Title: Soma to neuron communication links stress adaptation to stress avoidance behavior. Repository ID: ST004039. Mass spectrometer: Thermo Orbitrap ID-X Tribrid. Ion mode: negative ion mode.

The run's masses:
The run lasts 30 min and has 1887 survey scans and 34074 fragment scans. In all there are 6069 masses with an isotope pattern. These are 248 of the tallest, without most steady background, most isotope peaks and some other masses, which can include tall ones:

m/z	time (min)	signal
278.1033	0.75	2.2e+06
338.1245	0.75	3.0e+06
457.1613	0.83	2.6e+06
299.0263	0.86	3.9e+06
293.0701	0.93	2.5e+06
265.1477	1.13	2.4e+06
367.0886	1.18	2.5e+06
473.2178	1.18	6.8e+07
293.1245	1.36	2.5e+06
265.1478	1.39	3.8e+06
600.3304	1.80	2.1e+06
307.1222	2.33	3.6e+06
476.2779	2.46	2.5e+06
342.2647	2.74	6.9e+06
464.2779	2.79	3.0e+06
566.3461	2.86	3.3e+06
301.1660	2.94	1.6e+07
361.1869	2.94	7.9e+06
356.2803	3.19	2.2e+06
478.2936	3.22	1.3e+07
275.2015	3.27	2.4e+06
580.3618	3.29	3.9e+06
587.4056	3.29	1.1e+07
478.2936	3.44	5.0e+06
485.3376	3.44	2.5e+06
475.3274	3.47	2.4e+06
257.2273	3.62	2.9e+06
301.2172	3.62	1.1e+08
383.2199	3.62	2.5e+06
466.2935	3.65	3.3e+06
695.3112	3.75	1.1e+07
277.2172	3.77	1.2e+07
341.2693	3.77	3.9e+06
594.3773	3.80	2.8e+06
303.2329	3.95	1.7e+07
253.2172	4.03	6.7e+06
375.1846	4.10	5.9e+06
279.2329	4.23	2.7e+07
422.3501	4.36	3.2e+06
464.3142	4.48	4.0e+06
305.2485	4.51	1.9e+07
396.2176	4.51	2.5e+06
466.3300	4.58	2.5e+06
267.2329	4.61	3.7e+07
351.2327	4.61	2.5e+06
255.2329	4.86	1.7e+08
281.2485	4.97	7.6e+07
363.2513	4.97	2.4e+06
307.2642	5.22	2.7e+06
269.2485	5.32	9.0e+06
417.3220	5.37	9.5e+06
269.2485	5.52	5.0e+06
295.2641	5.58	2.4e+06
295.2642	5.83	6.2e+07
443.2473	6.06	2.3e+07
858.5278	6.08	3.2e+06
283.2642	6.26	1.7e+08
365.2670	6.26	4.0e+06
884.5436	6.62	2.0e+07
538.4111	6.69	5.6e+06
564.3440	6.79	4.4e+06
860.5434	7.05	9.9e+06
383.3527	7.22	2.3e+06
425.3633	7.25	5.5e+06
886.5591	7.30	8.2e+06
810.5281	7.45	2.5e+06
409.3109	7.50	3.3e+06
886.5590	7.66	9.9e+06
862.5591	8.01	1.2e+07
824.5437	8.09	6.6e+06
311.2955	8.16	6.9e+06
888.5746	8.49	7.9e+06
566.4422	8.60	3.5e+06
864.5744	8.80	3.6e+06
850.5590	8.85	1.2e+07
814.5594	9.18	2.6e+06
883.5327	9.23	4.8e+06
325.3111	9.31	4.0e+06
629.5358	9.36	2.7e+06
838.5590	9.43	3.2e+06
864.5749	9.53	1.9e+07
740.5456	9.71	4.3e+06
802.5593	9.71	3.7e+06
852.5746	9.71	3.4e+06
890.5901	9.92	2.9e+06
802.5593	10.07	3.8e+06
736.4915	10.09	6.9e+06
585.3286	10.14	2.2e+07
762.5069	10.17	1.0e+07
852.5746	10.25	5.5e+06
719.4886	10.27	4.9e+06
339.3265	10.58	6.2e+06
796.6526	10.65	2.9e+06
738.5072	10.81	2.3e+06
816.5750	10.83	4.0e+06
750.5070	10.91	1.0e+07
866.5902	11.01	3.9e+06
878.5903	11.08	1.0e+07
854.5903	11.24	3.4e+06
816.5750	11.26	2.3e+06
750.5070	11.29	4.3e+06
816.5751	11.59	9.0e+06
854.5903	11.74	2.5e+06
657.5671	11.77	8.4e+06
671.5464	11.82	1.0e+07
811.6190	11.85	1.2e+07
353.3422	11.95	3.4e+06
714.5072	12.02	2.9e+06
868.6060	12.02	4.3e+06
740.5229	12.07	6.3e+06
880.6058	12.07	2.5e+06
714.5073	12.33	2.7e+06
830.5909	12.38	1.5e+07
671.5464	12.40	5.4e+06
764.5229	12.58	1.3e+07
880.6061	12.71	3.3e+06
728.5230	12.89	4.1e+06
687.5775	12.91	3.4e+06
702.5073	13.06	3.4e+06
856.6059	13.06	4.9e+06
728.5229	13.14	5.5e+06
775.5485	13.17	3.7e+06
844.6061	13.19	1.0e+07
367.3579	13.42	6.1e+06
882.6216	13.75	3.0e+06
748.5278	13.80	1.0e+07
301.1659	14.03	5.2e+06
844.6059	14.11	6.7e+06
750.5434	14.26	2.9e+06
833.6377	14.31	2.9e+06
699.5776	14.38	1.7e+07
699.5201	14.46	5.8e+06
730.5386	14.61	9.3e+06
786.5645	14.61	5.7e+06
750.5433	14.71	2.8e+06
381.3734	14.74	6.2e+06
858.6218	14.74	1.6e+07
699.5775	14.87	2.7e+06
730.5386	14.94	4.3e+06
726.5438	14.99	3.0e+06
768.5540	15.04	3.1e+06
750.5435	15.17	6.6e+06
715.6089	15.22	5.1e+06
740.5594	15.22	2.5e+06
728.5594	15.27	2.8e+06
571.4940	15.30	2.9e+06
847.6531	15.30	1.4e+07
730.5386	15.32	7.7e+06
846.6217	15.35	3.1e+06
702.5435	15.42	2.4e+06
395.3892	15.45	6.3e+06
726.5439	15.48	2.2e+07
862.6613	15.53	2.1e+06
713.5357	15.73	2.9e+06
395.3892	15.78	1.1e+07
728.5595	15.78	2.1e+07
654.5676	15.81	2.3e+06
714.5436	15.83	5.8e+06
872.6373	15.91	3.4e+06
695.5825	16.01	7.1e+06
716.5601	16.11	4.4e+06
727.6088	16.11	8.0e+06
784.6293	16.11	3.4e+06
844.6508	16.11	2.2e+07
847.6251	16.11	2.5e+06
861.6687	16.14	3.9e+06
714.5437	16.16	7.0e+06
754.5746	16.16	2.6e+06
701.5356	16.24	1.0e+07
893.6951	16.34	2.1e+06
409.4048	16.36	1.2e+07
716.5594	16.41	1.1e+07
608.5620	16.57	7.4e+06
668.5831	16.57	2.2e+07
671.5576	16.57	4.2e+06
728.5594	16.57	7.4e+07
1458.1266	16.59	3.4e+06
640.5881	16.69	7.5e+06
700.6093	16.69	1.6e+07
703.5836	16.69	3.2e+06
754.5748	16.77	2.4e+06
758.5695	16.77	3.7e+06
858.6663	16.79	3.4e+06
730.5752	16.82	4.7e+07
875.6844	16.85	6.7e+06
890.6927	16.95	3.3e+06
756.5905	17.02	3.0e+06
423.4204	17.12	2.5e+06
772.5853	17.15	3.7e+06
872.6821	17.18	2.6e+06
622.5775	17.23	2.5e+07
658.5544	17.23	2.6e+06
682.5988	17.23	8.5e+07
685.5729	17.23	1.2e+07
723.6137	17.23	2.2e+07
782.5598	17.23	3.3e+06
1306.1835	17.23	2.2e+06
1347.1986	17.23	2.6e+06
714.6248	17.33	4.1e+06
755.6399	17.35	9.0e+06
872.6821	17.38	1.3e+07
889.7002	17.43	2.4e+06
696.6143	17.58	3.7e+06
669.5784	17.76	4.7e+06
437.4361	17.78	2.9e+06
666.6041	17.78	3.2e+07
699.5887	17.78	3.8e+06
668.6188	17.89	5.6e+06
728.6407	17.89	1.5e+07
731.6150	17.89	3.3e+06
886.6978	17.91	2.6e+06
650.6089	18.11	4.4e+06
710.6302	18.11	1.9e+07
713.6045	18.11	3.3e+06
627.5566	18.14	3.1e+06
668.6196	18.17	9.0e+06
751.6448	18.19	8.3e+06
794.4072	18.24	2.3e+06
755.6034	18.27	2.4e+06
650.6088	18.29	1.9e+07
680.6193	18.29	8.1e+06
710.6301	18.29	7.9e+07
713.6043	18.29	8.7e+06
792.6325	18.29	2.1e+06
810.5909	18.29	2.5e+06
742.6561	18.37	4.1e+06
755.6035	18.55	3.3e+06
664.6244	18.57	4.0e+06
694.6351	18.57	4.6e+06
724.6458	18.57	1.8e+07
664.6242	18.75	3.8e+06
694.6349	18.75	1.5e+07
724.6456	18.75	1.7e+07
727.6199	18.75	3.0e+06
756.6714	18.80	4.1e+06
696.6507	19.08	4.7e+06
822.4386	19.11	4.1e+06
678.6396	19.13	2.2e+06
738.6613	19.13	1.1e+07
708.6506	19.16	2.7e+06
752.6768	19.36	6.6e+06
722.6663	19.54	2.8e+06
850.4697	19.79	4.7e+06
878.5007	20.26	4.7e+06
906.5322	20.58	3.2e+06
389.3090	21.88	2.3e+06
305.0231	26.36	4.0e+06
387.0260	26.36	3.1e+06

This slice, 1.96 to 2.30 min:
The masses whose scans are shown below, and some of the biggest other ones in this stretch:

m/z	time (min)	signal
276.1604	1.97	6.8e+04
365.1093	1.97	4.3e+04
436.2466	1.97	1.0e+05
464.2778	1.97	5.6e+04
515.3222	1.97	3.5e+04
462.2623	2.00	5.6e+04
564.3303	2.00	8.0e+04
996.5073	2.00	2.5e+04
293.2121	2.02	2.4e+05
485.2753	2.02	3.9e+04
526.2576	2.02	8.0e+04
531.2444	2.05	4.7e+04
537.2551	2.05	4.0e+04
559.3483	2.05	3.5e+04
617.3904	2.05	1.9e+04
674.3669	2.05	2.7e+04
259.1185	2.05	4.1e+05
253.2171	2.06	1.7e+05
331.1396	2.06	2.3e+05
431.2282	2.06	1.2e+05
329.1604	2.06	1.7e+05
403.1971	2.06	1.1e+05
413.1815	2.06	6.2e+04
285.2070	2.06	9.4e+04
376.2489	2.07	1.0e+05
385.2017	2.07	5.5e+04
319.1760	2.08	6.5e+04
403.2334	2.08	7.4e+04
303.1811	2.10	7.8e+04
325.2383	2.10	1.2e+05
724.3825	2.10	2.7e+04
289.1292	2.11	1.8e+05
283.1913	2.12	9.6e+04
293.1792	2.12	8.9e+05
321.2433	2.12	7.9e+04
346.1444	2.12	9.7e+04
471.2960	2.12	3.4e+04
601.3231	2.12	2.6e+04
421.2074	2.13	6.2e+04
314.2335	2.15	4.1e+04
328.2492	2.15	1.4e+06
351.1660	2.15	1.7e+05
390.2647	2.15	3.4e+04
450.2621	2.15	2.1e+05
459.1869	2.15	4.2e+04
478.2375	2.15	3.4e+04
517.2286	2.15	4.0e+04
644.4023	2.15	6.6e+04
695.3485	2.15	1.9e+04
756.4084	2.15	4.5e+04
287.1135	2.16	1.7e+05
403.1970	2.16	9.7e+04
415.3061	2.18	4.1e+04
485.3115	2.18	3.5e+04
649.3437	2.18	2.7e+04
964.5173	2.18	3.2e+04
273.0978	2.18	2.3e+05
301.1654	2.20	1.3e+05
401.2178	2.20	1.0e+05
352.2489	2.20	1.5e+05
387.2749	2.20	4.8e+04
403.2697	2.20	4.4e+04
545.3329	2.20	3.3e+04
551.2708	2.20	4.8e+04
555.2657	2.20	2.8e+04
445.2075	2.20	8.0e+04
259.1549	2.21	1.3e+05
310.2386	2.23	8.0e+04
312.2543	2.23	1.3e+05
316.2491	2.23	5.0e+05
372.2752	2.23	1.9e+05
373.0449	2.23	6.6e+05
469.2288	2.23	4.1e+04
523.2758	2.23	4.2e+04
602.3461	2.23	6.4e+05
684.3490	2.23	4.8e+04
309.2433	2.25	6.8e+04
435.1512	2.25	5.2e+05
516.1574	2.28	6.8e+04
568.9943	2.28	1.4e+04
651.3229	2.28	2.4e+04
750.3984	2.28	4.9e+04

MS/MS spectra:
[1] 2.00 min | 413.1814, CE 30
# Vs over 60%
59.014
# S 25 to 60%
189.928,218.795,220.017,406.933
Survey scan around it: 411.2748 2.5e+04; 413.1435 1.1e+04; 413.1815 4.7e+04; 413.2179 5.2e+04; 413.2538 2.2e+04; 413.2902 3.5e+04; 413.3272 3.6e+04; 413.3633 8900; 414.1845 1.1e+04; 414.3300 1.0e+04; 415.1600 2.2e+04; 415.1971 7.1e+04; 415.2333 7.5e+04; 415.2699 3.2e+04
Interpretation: Ion formula probably C20H29O9-. This ion alone may not settle the call. (p = 0.78) The spectrum may be mixed.
Assigned peaks:
59.014 = C2H3O2-

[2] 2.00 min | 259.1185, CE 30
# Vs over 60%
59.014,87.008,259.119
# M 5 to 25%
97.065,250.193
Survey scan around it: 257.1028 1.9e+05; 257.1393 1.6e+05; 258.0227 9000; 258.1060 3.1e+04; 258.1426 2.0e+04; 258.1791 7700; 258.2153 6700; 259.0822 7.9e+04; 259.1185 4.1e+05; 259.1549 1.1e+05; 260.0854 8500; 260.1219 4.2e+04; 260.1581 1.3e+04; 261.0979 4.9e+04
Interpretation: Ion formula C12H19O6-; adduct and structure open. (p = 0.99).
Assigned peaks:
259.119 = C12H19O6- precursor
97.065 = C6H9O- loss of C6H10O5
87.008 = C3H3O3- loss of C9H16O3
59.014 = C2H3O2-

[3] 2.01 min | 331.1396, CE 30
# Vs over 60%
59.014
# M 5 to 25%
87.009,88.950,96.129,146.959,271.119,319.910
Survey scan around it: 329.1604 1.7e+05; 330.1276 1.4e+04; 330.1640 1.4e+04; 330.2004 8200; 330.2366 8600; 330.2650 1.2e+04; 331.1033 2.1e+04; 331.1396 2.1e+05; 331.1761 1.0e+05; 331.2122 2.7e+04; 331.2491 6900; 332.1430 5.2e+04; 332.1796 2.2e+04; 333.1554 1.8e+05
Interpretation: Ion formula C15H23O8-; adduct and structure open. (p = 0.99).
Assigned peaks:
271.119 = C13H19O6- loss of C2H4O2
87.009 = C3H3O3-
59.014 = C2H3O2-

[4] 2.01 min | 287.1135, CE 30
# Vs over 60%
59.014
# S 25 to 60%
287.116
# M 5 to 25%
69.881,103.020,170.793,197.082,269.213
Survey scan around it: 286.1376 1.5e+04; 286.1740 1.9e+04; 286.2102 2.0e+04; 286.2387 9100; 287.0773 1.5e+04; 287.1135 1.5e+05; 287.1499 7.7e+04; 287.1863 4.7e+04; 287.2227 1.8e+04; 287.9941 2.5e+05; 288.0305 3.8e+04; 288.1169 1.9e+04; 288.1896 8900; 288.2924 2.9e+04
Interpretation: Ion formula probably C13H19O7-. (p = 0.85) The spectrum may be mixed.
Assigned peaks:
287.116 = C13H19O7- precursor
197.082 = C10H13O4- loss of C3H6O3
59.014 = C2H3O2-

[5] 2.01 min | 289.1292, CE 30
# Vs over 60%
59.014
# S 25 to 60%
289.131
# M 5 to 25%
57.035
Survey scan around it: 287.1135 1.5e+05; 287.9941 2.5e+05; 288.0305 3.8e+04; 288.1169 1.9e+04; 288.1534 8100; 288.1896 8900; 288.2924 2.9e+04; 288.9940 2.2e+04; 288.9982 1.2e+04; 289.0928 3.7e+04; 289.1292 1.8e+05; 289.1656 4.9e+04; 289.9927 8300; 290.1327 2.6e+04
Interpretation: Ion formula probably C13H21O7-. (p = 0.82).
Assigned peaks:
289.131 = C13H21O7- precursor
59.014 = C2H3O2-
57.035 = C3H5O-

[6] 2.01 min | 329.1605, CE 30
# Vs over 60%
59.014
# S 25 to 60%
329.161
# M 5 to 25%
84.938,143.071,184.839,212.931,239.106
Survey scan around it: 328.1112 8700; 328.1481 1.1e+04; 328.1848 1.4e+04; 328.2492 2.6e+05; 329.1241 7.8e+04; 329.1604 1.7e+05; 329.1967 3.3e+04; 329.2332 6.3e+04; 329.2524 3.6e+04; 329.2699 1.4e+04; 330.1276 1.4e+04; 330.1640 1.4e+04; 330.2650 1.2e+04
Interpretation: Ion formula probably C16H25O7-. This scan alone may not settle the call. (p = 0.87) The spectrum may be mixed.
Assigned peaks:
329.161 = C16H25O7- precursor
143.071 = C7H11O3- loss of C9H14O4
59.014 = C2H3O2-

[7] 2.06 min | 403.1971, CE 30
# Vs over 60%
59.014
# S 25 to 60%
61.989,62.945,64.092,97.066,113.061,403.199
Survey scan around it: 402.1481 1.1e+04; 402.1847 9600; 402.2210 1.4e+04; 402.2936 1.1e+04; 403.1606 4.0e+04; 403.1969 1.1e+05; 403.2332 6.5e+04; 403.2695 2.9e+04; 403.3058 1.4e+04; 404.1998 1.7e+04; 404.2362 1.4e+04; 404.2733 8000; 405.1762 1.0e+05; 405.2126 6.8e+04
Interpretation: Ion formula C19H31O9-; adduct and structure open. (p = 0.98).
Assigned peaks:
403.199 = C19H31O9- precursor
113.061 = C6H9O2-
97.066 = C6H9O-
59.014 = C2H3O2-

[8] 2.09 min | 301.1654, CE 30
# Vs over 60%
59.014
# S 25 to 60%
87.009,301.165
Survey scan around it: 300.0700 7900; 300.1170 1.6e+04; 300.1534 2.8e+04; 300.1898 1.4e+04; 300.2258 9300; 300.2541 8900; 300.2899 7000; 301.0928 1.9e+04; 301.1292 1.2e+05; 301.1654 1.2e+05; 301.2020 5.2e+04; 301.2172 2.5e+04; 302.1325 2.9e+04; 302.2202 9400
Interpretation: Ion formula C15H25O6-; adduct and structure open. (p = 1.00).
Assigned peaks:
301.165 = C15H25O6- precursor
87.009 = C3H3O3-
59.014 = C2H3O2-

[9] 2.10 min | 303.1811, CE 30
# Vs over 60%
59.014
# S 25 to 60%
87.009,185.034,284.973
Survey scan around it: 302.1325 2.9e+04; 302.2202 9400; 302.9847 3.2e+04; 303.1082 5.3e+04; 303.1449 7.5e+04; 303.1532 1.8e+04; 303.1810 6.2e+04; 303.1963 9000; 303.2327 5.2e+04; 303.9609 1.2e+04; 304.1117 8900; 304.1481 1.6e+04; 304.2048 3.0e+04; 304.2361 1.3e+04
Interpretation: Ion formula C15H27O6-; adduct and structure open. (p = 0.93).
Assigned peaks:
87.009 = C3H3O3-
59.014 = C2H3O2-

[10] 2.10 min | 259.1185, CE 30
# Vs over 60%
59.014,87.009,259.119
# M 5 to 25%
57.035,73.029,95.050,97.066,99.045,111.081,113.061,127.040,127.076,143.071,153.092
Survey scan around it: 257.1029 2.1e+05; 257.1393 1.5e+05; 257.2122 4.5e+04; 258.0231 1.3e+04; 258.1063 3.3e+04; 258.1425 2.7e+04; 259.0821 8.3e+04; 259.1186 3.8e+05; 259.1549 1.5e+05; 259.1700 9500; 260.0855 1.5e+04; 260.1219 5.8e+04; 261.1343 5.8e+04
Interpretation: Ion formula C12H19O6-; adduct and structure open. (p = 1.00).
Assigned peaks:
259.119 = C12H19O6- precursor
153.092 = C9H13O2- loss of C3H6O4
143.071 = C7H11O3- loss of C5H8O3
127.076 = C7H11O2- loss of C5H8O4
127.040 = C6H7O3- loss of C6H12O3
113.061 = C6H9O2- loss of C6H10O4
111.081 = C7H11O- loss of C5H8O5
99.045 = C5H7O2- loss of C7H12O4
97.066 = C6H9O- loss of C6H10O5
95.050 = C6H7O- loss of C6H12O5
87.009 = C3H3O3- loss of C9H16O3
73.029 = C3H5O2- loss of C9H14O4
59.014 = C2H3O2-
57.035 = C3H5O-

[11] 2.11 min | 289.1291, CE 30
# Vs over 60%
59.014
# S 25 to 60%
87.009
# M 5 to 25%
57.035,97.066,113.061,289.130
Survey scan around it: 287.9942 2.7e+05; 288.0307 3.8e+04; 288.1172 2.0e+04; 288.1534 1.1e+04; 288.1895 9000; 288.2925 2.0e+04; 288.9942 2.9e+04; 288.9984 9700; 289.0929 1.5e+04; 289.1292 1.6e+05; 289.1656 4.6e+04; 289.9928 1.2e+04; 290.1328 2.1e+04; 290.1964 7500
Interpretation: Ion formula probably C13H21O7-. (p = 0.77).
Assigned peaks:
289.130 = C13H21O7- precursor
113.061 = C6H9O2- loss of C7H12O5
97.066 = C6H9O- loss of C7H12O6
87.009 = C3H3O3-
59.014 = C2H3O2-
57.035 = C3H5O-

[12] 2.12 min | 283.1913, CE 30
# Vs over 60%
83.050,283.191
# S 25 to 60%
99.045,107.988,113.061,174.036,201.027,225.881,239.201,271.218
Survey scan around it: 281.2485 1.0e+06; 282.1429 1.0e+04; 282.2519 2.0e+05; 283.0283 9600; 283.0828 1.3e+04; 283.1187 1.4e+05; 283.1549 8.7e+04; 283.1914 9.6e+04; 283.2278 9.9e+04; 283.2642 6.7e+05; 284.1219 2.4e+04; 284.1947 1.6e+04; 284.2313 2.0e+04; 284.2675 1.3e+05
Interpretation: Ion formula C16H27O4-; adduct and structure open. (p = 0.92).
Assigned peaks:
283.191 = C16H27O4- precursor
239.201 = C15H27O2- loss of CO2
113.061 = C6H9O2- loss of C10H18O2
99.045 = C5H7O2- loss of C11H20O2
83.050 = C5H7O-
Possible structures for C16H28O4 [M-H]- (probability):
4,4-dimethyl-2-nonyl-5-oxooxolane-3-carboxylic acid, CCCCCCCCCC1OC(=O)C(C)(C)C1C(=O)O, p=0.10
10-Hexyl-11,12-dioxatricyclo[7.2.1.01,6]dodecane-2,3-diol, CCCCCCC1OC23OC1CCC2CCC(O)C3O, p=0.04
other, p=0.86

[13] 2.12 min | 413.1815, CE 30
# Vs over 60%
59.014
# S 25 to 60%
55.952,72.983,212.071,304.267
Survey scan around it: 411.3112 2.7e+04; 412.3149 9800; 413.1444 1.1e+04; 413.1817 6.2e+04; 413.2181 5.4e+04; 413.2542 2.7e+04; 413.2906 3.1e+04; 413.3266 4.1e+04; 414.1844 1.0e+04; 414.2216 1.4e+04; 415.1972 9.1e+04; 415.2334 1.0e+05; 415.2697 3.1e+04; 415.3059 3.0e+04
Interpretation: Ion formula probably C20H29O9-. This ion alone may not settle the call. The spectrum may be mixed.

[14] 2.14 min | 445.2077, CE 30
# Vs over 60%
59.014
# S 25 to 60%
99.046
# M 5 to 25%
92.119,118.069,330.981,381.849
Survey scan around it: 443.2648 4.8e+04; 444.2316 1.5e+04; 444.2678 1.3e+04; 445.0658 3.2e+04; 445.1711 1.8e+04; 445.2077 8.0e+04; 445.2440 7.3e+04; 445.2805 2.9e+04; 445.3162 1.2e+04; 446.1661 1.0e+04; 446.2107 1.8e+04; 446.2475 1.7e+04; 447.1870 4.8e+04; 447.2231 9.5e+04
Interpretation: Ion formula C21H33O10-; adduct and structure open. This ion alone may not settle the call. (p = 0.94).
Assigned peaks:
99.046 = C5H7O2-
59.014 = C2H3O2-

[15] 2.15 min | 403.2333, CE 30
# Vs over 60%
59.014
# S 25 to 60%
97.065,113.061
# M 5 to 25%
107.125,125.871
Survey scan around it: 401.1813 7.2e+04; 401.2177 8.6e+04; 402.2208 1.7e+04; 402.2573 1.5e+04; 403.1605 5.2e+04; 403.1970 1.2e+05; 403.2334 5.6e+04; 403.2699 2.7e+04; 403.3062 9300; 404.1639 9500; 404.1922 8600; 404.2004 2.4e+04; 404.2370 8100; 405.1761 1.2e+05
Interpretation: Ion formula C20H35O8-; adduct and structure open. (p = 0.91).
Assigned peaks:
113.061 = C6H9O2-
97.065 = C6H9O-
59.014 = C2H3O2-

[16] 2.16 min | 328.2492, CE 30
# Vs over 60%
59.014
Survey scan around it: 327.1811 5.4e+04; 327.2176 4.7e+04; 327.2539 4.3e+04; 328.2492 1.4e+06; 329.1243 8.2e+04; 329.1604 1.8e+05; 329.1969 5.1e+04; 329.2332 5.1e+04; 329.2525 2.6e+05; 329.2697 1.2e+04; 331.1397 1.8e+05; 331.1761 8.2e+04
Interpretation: Ion formula C18H34NO4-; adduct and structure open. (p = 0.99).
Assigned peaks:
59.014 = C2H3O2-

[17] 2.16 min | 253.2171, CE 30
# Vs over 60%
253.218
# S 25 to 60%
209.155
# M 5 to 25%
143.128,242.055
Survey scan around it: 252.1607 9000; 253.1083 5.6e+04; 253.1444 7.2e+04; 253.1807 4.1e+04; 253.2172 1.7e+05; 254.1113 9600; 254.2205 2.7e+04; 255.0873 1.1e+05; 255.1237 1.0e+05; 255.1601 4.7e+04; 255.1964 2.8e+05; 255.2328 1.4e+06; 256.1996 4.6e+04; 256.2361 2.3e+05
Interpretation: Ion formula C16H29O2-; adduct and structure open. Possibly formed in the source. (p = 1.00).
Assigned peaks:
253.218 = C16H29O2- precursor
209.155 = C13H21O2- loss of C3H8

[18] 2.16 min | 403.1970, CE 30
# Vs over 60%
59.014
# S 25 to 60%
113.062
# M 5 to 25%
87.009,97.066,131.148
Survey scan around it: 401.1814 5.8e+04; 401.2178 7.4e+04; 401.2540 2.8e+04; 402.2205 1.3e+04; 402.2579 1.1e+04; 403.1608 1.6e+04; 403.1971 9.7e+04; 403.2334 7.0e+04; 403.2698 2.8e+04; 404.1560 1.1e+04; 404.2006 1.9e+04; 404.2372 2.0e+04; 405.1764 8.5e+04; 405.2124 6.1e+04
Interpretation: Ion formula C19H31O9-; adduct and structure open. (p = 0.97).
Assigned peaks:
113.062 = C6H9O2-
97.066 = C6H9O-
87.009 = C3H3O3-
59.014 = C2H3O2-

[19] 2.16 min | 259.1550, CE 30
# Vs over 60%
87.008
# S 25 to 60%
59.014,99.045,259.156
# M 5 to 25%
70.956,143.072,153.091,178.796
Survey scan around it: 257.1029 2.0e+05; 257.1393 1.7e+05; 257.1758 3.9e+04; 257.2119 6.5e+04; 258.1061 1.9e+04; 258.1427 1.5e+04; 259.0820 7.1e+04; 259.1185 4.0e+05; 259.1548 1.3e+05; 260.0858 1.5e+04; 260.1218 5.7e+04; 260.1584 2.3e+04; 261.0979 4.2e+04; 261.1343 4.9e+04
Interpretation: Ion formula C13H23O5-; adduct and structure open. (p = 1.00).
Assigned peaks:
259.156 = C13H23O5- precursor
153.091 = C9H13O2- loss of C4H10O3
143.072 = C7H11O3- loss of C6H12O2
99.045 = C5H7O2- loss of C8H16O3
87.008 = C3H3O3- loss of C10H20O2
59.014 = C2H3O2-

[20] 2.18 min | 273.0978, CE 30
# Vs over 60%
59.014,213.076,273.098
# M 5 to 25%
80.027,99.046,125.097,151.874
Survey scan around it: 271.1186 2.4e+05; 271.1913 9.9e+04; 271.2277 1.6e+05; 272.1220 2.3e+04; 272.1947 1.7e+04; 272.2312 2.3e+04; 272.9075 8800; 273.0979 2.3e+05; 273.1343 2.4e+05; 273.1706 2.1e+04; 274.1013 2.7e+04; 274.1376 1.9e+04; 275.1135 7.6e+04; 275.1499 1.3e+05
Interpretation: Ion formula C12H17O7-; adduct and structure open. (p = 0.99).
Assigned peaks:
273.098 = C12H17O7- precursor
213.076 = C10H13O5- loss of C2H4O2
125.097 = C8H13O- loss of C4H4O6
99.046 = C5H7O2- loss of C7H10O5
80.027 = C5H4O-•
59.014 = C2H3O2-

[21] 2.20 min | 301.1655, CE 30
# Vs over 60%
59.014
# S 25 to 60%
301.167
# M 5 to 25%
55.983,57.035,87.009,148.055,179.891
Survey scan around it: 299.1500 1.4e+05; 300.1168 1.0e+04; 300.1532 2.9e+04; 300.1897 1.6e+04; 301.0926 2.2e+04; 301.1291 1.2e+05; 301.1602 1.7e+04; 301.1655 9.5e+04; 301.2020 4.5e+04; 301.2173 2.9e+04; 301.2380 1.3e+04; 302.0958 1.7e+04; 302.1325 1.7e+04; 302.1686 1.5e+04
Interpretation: Ion formula C15H25O6-; adduct and structure open. (p = 0.91).
Assigned peaks:
301.167 = C15H25O6- precursor
87.009 = C3H3O3-
59.014 = C2H3O2-
57.035 = C3H5O-

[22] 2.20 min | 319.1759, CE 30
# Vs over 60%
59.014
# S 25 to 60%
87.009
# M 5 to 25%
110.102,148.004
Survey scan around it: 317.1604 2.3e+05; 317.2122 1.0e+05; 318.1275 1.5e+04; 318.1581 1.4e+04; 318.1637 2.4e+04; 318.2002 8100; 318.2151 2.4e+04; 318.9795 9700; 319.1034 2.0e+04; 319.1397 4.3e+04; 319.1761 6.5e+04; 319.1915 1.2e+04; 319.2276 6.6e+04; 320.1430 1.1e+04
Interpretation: Ion formula C15H27O7-; adduct and structure open. (p = 0.98).
Assigned peaks:
87.009 = C3H3O3-
59.014 = C2H3O2-

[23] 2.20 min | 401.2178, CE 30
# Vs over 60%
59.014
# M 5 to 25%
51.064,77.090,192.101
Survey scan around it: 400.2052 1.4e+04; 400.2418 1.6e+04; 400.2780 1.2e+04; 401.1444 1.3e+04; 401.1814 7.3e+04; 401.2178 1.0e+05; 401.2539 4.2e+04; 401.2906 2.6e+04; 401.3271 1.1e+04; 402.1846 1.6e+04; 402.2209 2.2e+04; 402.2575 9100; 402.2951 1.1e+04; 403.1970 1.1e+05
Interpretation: Ion formula C20H33O8-; adduct and structure open. (p = 0.92).
Assigned peaks:
59.014 = C2H3O2-

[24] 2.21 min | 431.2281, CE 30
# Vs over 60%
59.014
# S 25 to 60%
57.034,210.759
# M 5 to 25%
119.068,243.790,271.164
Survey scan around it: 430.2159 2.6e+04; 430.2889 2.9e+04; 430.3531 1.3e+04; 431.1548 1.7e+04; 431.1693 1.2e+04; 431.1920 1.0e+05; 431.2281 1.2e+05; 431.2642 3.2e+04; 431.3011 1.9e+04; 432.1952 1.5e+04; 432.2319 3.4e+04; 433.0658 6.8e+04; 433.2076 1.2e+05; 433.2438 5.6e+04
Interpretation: Ion formula probably C21H35O9-. (p = 0.65) The spectrum may be mixed.
Assigned peaks:
59.014 = C2H3O2-
57.034 = C3H5O-

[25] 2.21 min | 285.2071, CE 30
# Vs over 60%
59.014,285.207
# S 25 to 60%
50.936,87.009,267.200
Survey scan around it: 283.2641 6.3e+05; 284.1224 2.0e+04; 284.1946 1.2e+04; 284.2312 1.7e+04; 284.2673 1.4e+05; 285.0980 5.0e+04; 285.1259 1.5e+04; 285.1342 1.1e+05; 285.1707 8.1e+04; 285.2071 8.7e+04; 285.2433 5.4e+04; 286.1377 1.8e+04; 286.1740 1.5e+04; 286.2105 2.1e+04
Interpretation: Ion formula C16H29O4-; adduct and structure open. (p = 1.00).
Assigned peaks:
285.207 = C16H29O4- precursor
87.009 = C3H3O3- loss of C13H26O
59.014 = C2H3O2-

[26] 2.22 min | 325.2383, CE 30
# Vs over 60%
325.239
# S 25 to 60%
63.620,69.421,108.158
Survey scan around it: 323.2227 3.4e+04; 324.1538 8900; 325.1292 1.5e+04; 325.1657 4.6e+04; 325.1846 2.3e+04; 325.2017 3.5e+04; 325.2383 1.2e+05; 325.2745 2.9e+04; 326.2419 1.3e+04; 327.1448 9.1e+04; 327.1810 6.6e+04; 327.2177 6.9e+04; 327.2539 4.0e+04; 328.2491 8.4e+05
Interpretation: Ion formula probably C19H33O4-. This scan alone may not settle the call. The spectrum may be mixed.

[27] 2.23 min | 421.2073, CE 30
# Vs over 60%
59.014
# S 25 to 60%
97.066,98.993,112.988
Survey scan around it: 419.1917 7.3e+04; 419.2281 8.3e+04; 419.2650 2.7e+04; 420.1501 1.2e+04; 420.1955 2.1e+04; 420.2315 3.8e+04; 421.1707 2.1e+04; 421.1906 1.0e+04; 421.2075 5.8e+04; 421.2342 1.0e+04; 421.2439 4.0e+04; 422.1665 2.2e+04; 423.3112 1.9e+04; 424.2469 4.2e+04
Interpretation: Ion formula probably C19H33O10-. (p = 0.59) The spectrum may be mixed.
Assigned peaks:
112.988 = C4HO4-
97.066 = C6H9O-
59.014 = C2H3O2-

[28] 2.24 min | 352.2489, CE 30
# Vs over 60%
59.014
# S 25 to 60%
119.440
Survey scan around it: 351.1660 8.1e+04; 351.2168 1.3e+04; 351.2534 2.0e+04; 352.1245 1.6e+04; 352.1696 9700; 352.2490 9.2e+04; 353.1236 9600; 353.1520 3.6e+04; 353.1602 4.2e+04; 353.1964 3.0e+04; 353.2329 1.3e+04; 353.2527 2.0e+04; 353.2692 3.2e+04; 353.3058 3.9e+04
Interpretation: Ion formula C20H34NO4-; adduct and structure open. This scan alone may not settle the call. (p = 0.96).
Assigned peaks:
59.014 = C2H3O2-

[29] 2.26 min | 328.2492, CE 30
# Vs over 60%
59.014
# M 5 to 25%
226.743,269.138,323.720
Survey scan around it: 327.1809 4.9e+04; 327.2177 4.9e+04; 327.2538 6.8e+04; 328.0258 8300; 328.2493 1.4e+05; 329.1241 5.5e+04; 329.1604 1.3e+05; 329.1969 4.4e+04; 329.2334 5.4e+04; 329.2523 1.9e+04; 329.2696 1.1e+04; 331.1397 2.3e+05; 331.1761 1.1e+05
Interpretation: Ion formula C18H34NO4-; adduct and structure open. (p = 0.90).
Assigned peaks:
59.014 = C2H3O2-

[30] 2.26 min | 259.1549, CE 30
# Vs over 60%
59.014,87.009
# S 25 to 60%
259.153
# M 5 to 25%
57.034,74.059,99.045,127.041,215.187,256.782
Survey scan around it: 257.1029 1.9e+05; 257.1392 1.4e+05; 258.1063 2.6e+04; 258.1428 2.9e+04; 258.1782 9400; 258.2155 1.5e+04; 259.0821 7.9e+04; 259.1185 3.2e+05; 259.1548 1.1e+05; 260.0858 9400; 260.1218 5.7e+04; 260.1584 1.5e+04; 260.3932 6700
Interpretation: Ion formula C13H23O5-; adduct and structure open. (p = 1.00).
Assigned peaks:
259.153 = C13H23O5- precursor
99.045 = C5H7O2- loss of C8H16O3
87.009 = C3H3O3- loss of C10H20O2
59.014 = C2H3O2-
57.034 = C3H5O-

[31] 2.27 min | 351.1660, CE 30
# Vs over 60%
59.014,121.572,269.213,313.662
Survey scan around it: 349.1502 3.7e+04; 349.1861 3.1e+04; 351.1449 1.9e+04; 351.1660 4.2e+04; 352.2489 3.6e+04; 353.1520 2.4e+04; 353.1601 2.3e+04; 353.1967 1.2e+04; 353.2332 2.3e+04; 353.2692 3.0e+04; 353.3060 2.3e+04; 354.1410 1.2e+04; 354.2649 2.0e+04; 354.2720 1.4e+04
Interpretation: Ion formula probably C15H27O9-. This scan alone may not settle the call. Some main peaks are unassigned, so the spectrum may be mixed.

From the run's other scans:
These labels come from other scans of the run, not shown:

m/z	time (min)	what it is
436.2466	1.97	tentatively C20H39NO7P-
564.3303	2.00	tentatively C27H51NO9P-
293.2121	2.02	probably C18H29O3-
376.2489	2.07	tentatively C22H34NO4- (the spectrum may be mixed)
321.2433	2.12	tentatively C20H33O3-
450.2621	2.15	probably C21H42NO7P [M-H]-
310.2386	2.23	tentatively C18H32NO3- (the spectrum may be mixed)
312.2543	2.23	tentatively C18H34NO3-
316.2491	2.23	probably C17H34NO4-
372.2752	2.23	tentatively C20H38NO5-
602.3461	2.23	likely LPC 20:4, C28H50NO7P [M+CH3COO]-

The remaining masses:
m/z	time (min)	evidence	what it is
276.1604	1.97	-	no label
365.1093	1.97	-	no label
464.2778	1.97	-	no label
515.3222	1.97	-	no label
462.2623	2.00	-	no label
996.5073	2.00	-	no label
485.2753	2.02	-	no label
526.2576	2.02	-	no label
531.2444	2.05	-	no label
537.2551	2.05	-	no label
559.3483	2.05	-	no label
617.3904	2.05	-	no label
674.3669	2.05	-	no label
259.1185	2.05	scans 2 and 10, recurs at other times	C12H19O6- (perhaps background, or a peak's tail)
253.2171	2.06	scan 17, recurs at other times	C16H29O2- (perhaps background, or a peak's tail)
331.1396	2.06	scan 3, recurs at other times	C15H23O8- (perhaps background, or a peak's tail)
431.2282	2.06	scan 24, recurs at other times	tentatively C21H35O9- (the spectrum may be mixed) (perhaps background, or a peak's tail)
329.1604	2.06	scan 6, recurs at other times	tentatively C16H25O7- (the spectrum may be mixed) (perhaps background, or a peak's tail)
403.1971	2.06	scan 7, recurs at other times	C19H31O9- (perhaps background, or a peak's tail)
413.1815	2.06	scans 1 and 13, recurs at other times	tentatively C20H29O9- (the spectrum may be mixed) (perhaps background, or a peak's tail)
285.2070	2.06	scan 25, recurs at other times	C16H29O4- (perhaps background, or a peak's tail)
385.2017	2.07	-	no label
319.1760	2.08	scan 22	C15H27O7-
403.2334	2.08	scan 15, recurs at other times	C20H35O8- (perhaps background, or a peak's tail)
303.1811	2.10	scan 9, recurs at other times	C15H27O6- (perhaps background, or a peak's tail)
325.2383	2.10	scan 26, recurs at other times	tentatively C19H33O4- (the spectrum may be mixed) (perhaps background, or a peak's tail)
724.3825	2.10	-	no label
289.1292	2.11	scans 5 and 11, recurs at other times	tentatively C13H21O7- (perhaps background, or a peak's tail)
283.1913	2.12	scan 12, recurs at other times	C16H27O4- (perhaps background, or a peak's tail)
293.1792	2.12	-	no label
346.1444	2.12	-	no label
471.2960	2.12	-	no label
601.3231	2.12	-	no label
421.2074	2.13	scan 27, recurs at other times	tentatively C19H33O10- (the spectrum may be mixed) (perhaps background, or a peak's tail)
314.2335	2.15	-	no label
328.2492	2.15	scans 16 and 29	C18H34NO4-
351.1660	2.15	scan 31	tentatively C15H27O9- (the spectrum may be mixed)
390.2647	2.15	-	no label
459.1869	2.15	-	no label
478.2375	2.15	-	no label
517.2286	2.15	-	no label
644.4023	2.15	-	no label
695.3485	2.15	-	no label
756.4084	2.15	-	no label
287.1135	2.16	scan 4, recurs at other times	tentatively C13H19O7- (the spectrum may be mixed) (perhaps background, or a peak's tail)
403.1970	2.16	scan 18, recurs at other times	C19H31O9- (perhaps background, or a peak's tail)
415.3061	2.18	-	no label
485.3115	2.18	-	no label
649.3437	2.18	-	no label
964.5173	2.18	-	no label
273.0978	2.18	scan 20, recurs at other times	C12H17O7- (perhaps background, or a peak's tail)
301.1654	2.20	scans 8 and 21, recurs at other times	C15H25O6- (perhaps background, or a peak's tail)
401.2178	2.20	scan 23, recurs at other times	C20H33O8- (perhaps background, or a peak's tail)
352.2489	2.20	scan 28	probably C20H34NO4-
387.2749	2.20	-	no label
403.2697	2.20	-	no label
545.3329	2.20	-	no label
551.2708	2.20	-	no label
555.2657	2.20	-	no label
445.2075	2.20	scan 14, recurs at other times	probably C21H33O10- (perhaps background, or a peak's tail)
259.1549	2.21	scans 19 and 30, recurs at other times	C13H23O5- (perhaps background, or a peak's tail)
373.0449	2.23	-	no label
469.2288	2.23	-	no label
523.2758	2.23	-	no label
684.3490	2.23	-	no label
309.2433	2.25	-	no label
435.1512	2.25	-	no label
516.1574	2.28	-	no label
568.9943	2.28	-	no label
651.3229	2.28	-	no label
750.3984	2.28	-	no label